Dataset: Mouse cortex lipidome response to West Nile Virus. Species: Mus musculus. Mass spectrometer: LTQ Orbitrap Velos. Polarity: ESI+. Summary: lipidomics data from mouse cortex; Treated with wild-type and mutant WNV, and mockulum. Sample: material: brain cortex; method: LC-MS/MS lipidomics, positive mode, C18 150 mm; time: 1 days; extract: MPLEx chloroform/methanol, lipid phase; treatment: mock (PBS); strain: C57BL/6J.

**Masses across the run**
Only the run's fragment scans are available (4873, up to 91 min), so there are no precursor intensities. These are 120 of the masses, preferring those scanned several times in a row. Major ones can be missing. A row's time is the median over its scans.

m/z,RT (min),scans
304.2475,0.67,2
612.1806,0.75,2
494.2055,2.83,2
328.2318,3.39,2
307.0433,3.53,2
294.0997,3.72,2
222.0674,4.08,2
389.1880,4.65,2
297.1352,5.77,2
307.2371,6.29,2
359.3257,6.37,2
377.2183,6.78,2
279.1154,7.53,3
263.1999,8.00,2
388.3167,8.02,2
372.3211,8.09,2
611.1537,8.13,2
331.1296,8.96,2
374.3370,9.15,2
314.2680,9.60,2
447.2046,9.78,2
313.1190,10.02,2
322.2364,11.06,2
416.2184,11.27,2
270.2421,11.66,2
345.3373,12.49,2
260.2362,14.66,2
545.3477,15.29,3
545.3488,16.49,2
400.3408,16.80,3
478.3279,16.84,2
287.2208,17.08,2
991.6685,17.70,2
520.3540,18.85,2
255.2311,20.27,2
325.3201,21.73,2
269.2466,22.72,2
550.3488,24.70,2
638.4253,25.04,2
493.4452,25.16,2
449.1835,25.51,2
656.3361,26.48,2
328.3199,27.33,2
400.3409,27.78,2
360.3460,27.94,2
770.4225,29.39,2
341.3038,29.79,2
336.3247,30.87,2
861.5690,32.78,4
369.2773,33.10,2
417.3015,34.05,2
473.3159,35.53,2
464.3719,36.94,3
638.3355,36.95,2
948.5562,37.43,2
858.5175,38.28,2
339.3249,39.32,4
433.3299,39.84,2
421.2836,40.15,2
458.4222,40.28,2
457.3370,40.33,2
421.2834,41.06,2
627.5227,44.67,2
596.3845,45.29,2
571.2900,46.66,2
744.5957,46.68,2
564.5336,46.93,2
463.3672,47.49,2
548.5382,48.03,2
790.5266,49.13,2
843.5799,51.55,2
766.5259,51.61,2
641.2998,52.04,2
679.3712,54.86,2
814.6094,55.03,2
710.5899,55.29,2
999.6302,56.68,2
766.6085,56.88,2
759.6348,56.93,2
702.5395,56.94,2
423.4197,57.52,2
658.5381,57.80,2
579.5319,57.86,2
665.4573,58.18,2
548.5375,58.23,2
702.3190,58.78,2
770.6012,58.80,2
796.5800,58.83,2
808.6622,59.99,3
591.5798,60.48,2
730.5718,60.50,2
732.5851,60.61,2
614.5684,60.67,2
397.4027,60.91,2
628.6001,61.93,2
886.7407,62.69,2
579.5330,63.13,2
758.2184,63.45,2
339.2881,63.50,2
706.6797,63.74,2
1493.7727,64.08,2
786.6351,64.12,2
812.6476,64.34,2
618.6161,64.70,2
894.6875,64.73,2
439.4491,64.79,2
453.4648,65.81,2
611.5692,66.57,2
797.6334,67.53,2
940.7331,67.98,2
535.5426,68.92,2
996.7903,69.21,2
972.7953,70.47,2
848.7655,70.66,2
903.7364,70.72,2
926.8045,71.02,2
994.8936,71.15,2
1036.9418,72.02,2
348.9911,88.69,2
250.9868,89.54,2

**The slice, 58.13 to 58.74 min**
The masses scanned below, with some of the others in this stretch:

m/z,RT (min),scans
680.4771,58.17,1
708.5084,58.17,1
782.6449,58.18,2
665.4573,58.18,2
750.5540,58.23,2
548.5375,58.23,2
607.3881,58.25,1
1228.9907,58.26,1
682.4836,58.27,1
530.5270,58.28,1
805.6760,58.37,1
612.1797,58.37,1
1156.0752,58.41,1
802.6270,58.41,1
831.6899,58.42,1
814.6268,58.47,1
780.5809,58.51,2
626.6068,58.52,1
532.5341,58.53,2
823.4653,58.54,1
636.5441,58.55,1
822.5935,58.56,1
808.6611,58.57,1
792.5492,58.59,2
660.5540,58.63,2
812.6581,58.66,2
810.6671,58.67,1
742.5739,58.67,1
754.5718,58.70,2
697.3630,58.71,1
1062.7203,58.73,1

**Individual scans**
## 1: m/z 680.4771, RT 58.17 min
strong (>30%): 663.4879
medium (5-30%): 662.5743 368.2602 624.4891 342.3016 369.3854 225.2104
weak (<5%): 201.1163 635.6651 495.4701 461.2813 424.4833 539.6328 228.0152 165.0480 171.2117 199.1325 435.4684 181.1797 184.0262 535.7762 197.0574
Ion formula probably C42H67NO4P+. Another ion of the same compound would help confirm this. Some main peaks are unassigned, so the spectrum may be mixed.

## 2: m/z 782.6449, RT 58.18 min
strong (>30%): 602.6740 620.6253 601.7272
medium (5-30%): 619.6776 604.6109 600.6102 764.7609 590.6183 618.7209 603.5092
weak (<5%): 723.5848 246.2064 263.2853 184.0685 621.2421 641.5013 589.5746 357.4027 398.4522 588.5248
Ion formula probably C46H88NO8+. This scan alone may not settle the call.
Fragment ions:
  619.6776: C43H87O+
  620.6253: C45H80+•

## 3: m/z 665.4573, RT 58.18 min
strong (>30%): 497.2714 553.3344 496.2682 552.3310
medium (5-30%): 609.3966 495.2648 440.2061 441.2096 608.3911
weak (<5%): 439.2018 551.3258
Ion formula probably C42H64O4P+. What was isolated is the M+2 isotope of that ion.

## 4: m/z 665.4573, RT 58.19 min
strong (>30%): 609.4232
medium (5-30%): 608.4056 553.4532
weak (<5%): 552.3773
[M+H]+ of C42H63O4P; best candidate, uncertain: Tris(2,4-di-tert-butylphenyl)phosphate, CC(C)(C)c1ccc(OP(=O)(Oc2ccc(C(C)(C)C)cc2C(C)(C)C)Oc2ccc(C(C)(C)C)cc2C(C)(C)C)c(C(C)(C)C)c1. What was isolated is the M+2 isotope of that ion.

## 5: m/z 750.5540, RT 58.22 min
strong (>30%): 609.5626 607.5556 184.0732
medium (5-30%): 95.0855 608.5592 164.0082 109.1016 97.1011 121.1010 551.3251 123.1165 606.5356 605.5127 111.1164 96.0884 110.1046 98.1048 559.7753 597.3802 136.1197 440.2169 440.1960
Small ions: 123.1165 C9H15+, 121.1010 C9H13+, 111.1164 C8H15+, 109.1016 C8H13+, 97.1011 C7H13+, 95.0855 C7H11+.

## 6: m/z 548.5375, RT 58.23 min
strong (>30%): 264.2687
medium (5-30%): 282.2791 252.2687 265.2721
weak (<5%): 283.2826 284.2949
ceramide; Cer 18:1;O2/18:0; C36H71NO3; [M+H-H2O]+.
Fragment ions:
  252.2687: C17H34N+
  264.2687: C18H34N+
  282.2791: C18H36NO+

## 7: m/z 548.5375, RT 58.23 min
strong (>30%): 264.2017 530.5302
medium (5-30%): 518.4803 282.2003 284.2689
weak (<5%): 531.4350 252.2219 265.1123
Ion formula probably C36H70NO2+. Some main peaks are unassigned, so the spectrum may be mixed.

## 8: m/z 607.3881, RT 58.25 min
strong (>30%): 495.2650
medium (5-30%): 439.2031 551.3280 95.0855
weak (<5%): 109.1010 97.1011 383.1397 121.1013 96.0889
Likely formula C38H55O4P ([M+H]+, ion C38H56O4P+).
Fragment ions:
  95.0855: C7H11+
  109.1010: C8H13+
  439.2031: C26H32O4P+
  495.2650: C30H40O4P+
  551.3280: C34H48O4P+ (loss of C4H8)
Possible structures for C38H55O4P [M+H]+ (probability):
  CC(C)(C)c1ccc(OP(=O)(Oc2ccc(C(C)(C)C)cc2C(C)(C)C)Oc2ccc(C(C)(C)C)cc2C(C)(C)C)cc1 (in silico) (0.15)
  (2-tert-butylphenyl) bis(2,4-ditert-butylphenyl) phosphate, CC(C)(C)c1ccc(OP(=O)(Oc2ccccc2C(C)(C)C)Oc2ccc(C(C)(C)C)cc2C(C)(C)C)c(C(C)(C)C)c1 (0.06)
  none of these (0.79)

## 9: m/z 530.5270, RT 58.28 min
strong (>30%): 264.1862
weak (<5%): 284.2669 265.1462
Ion formula probably C36H68NO+.

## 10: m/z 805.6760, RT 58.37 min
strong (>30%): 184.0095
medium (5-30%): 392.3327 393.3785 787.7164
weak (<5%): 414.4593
Ion formula probably C45H94N2O7P+. This scan alone may not settle the call.

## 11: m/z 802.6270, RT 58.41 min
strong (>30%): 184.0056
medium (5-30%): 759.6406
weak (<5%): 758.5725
Ion formula probably C45H89NO8P+. This scan alone may not settle the call.

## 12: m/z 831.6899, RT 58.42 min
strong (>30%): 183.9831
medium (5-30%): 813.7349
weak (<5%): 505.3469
Ion formula probably C47H96N2O7P+. This scan alone may not settle the call. Some main peaks are unassigned, so the spectrum may be mixed.

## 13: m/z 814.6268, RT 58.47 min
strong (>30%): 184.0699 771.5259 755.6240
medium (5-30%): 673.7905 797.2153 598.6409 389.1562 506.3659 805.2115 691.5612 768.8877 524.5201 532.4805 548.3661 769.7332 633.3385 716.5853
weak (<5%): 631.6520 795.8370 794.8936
Ion formula probably C46H89NO8P+.

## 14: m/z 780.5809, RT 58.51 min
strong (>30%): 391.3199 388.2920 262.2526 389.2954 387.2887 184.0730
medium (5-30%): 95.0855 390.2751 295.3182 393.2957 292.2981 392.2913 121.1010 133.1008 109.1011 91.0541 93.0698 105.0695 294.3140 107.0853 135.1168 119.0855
Small ions: 135.1168 C10H15+, 133.1008 C10H13+, 121.1010 C9H13+, 119.0855 C9H11+, 109.1011 C8H13+, 107.0853 C8H11+, 105.0695 C8H9+, 95.0855 C7H11+, 93.0698 C7H9+, 91.0541 C7H7+.

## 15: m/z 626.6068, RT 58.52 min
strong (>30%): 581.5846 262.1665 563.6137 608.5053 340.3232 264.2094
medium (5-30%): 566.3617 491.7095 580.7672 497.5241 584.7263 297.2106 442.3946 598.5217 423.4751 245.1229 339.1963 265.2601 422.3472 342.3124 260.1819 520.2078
Ion formula probably C39H80NO4+.

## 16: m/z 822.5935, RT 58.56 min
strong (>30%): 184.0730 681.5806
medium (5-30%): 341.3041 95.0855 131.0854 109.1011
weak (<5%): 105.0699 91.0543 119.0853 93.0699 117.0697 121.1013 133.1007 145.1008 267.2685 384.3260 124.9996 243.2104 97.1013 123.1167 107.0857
Ion formula probably C47H85NO8P+. Class: Glycerophospholipids.
Fragment ions:
  95.0855: C7H11+
  105.0699: C8H9+
  109.1011: C8H13+
  131.0854: C10H11+
  184.0730: C5H15NO4P+
  341.3041: C21H41O3+
  681.5806: C45H77O4+

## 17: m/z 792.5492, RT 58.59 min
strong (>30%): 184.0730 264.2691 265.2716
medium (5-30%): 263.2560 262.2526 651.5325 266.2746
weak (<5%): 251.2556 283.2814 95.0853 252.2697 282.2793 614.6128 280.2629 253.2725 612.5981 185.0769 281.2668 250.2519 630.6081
Ion formula probably C45H79NO8P+.
Fragment ions:
  184.0730: C5H15NO4P+
  262.2526: C18H32N+
  264.2691: C18H34N+

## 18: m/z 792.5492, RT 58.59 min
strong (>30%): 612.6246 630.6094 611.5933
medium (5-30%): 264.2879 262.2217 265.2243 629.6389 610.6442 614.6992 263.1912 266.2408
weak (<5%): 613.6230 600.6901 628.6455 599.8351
The ion is C45H79NO8P+. This scan alone may not settle the call. Some main peaks are unassigned, so the spectrum may be mixed.

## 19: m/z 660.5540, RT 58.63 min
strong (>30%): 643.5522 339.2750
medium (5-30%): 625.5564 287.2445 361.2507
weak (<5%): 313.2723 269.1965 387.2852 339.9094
The ion is C41H74NO5+. Class: Glycerolipids. This scan alone may not settle the call.
Fragment ions:
  313.2723: C19H37O3+
  361.2507: C26H33O+
  643.5522: C41H73NO4+•

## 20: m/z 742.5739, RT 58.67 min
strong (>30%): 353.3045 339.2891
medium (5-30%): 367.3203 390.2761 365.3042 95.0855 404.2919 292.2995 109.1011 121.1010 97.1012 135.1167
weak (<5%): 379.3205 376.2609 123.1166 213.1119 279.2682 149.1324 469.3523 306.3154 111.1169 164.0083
Ion formula probably C42H81NO7P+.
Fragment ions:
  95.0855: C7H11+
  97.1012: C7H13+
  109.1011: C8H13+
  121.1010: C9H13+
  123.1166: C9H15+
  135.1167: C10H15+
  213.1119: C11H17O4+
  292.2995: C20H38N+
  339.2891: C21H39O3+
  353.3045: C22H41O3+
  365.3042: C23H41O3+
  367.3203: C23H43O3+
  376.2609: C19H39NO4P+
  379.3205: C24H43O3+
  390.2761: C20H41NO4P+
  404.2919: C21H43NO4P+

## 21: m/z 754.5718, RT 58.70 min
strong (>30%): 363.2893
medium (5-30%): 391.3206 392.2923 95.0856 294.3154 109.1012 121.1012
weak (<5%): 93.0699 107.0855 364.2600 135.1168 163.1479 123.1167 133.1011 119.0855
The ion is C43H81NO7P+. Class: Glycerophospholipids.
Fragment ions:
  93.0699: C7H9+
  95.0856: C7H11+
  107.0855: C8H11+
  109.1012: C8H13+
  121.1012: C9H13+
  294.3154: C20H40N+
  363.2893: C23H39O3+
  364.2600: C18H39NO4P+
  391.3206: C25H43O3+
  392.2923: C20H43NO4P+

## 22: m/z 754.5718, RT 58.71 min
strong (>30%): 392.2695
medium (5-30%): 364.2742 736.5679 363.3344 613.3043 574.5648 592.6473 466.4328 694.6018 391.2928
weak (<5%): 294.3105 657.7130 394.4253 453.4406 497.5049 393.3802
The ion is C43H81NO7P+. Class: Glycerophospholipids. This scan alone may not settle the call.

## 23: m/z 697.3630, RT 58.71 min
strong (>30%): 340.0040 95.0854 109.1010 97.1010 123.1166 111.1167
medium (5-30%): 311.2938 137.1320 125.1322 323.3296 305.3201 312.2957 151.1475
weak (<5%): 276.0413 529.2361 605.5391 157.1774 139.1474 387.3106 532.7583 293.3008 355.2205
Small ions: 151.1475 C11H19+, 137.1320 C10H17+, 125.1322 C9H17+, 123.1166 C9H15+, 111.1167 C8H15+, 109.1010 C8H13+, 97.1010 C7H13+, 95.0854 C7H11+.

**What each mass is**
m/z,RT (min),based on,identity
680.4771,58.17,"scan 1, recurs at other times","tentatively C42H67NO4P+ (the spectrum may be mixed) (perhaps background, or a peak's tail)"
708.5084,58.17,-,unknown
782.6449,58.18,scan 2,tentatively C46H88NO8+
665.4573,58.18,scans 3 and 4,perhaps an isotope peak of C42H64O4P+
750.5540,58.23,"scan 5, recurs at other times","unknown (perhaps background, or a peak's tail)"
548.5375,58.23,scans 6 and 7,"Cer 18:1;O2/18:0, C36H71NO3 [M+H-H2O]+"
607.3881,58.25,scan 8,probably C38H55O4P [M+H]+
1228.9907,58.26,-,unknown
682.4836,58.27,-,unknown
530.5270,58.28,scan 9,tentatively C36H68NO+
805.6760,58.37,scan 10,tentatively C45H94N2O7P+
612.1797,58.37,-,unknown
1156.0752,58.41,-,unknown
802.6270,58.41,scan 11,tentatively C45H89NO8P+
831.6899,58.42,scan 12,tentatively C47H96N2O7P+ (the spectrum may be mixed)
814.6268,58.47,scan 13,tentatively C46H89NO8P+
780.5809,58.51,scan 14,unknown
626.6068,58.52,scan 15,tentatively C39H80NO4+
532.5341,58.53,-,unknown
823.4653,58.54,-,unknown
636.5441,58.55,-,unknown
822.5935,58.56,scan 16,tentatively C47H85NO8P+
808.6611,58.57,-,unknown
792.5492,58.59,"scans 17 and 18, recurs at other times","tentatively C45H79NO8P+ (perhaps background, or a peak's tail)"
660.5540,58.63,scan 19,probably C41H74NO5+
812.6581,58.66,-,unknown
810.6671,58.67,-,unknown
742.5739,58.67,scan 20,tentatively C42H81NO7P+
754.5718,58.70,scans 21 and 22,C43H81NO7P+
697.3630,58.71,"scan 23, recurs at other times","unknown (perhaps background, or a peak's tail)"
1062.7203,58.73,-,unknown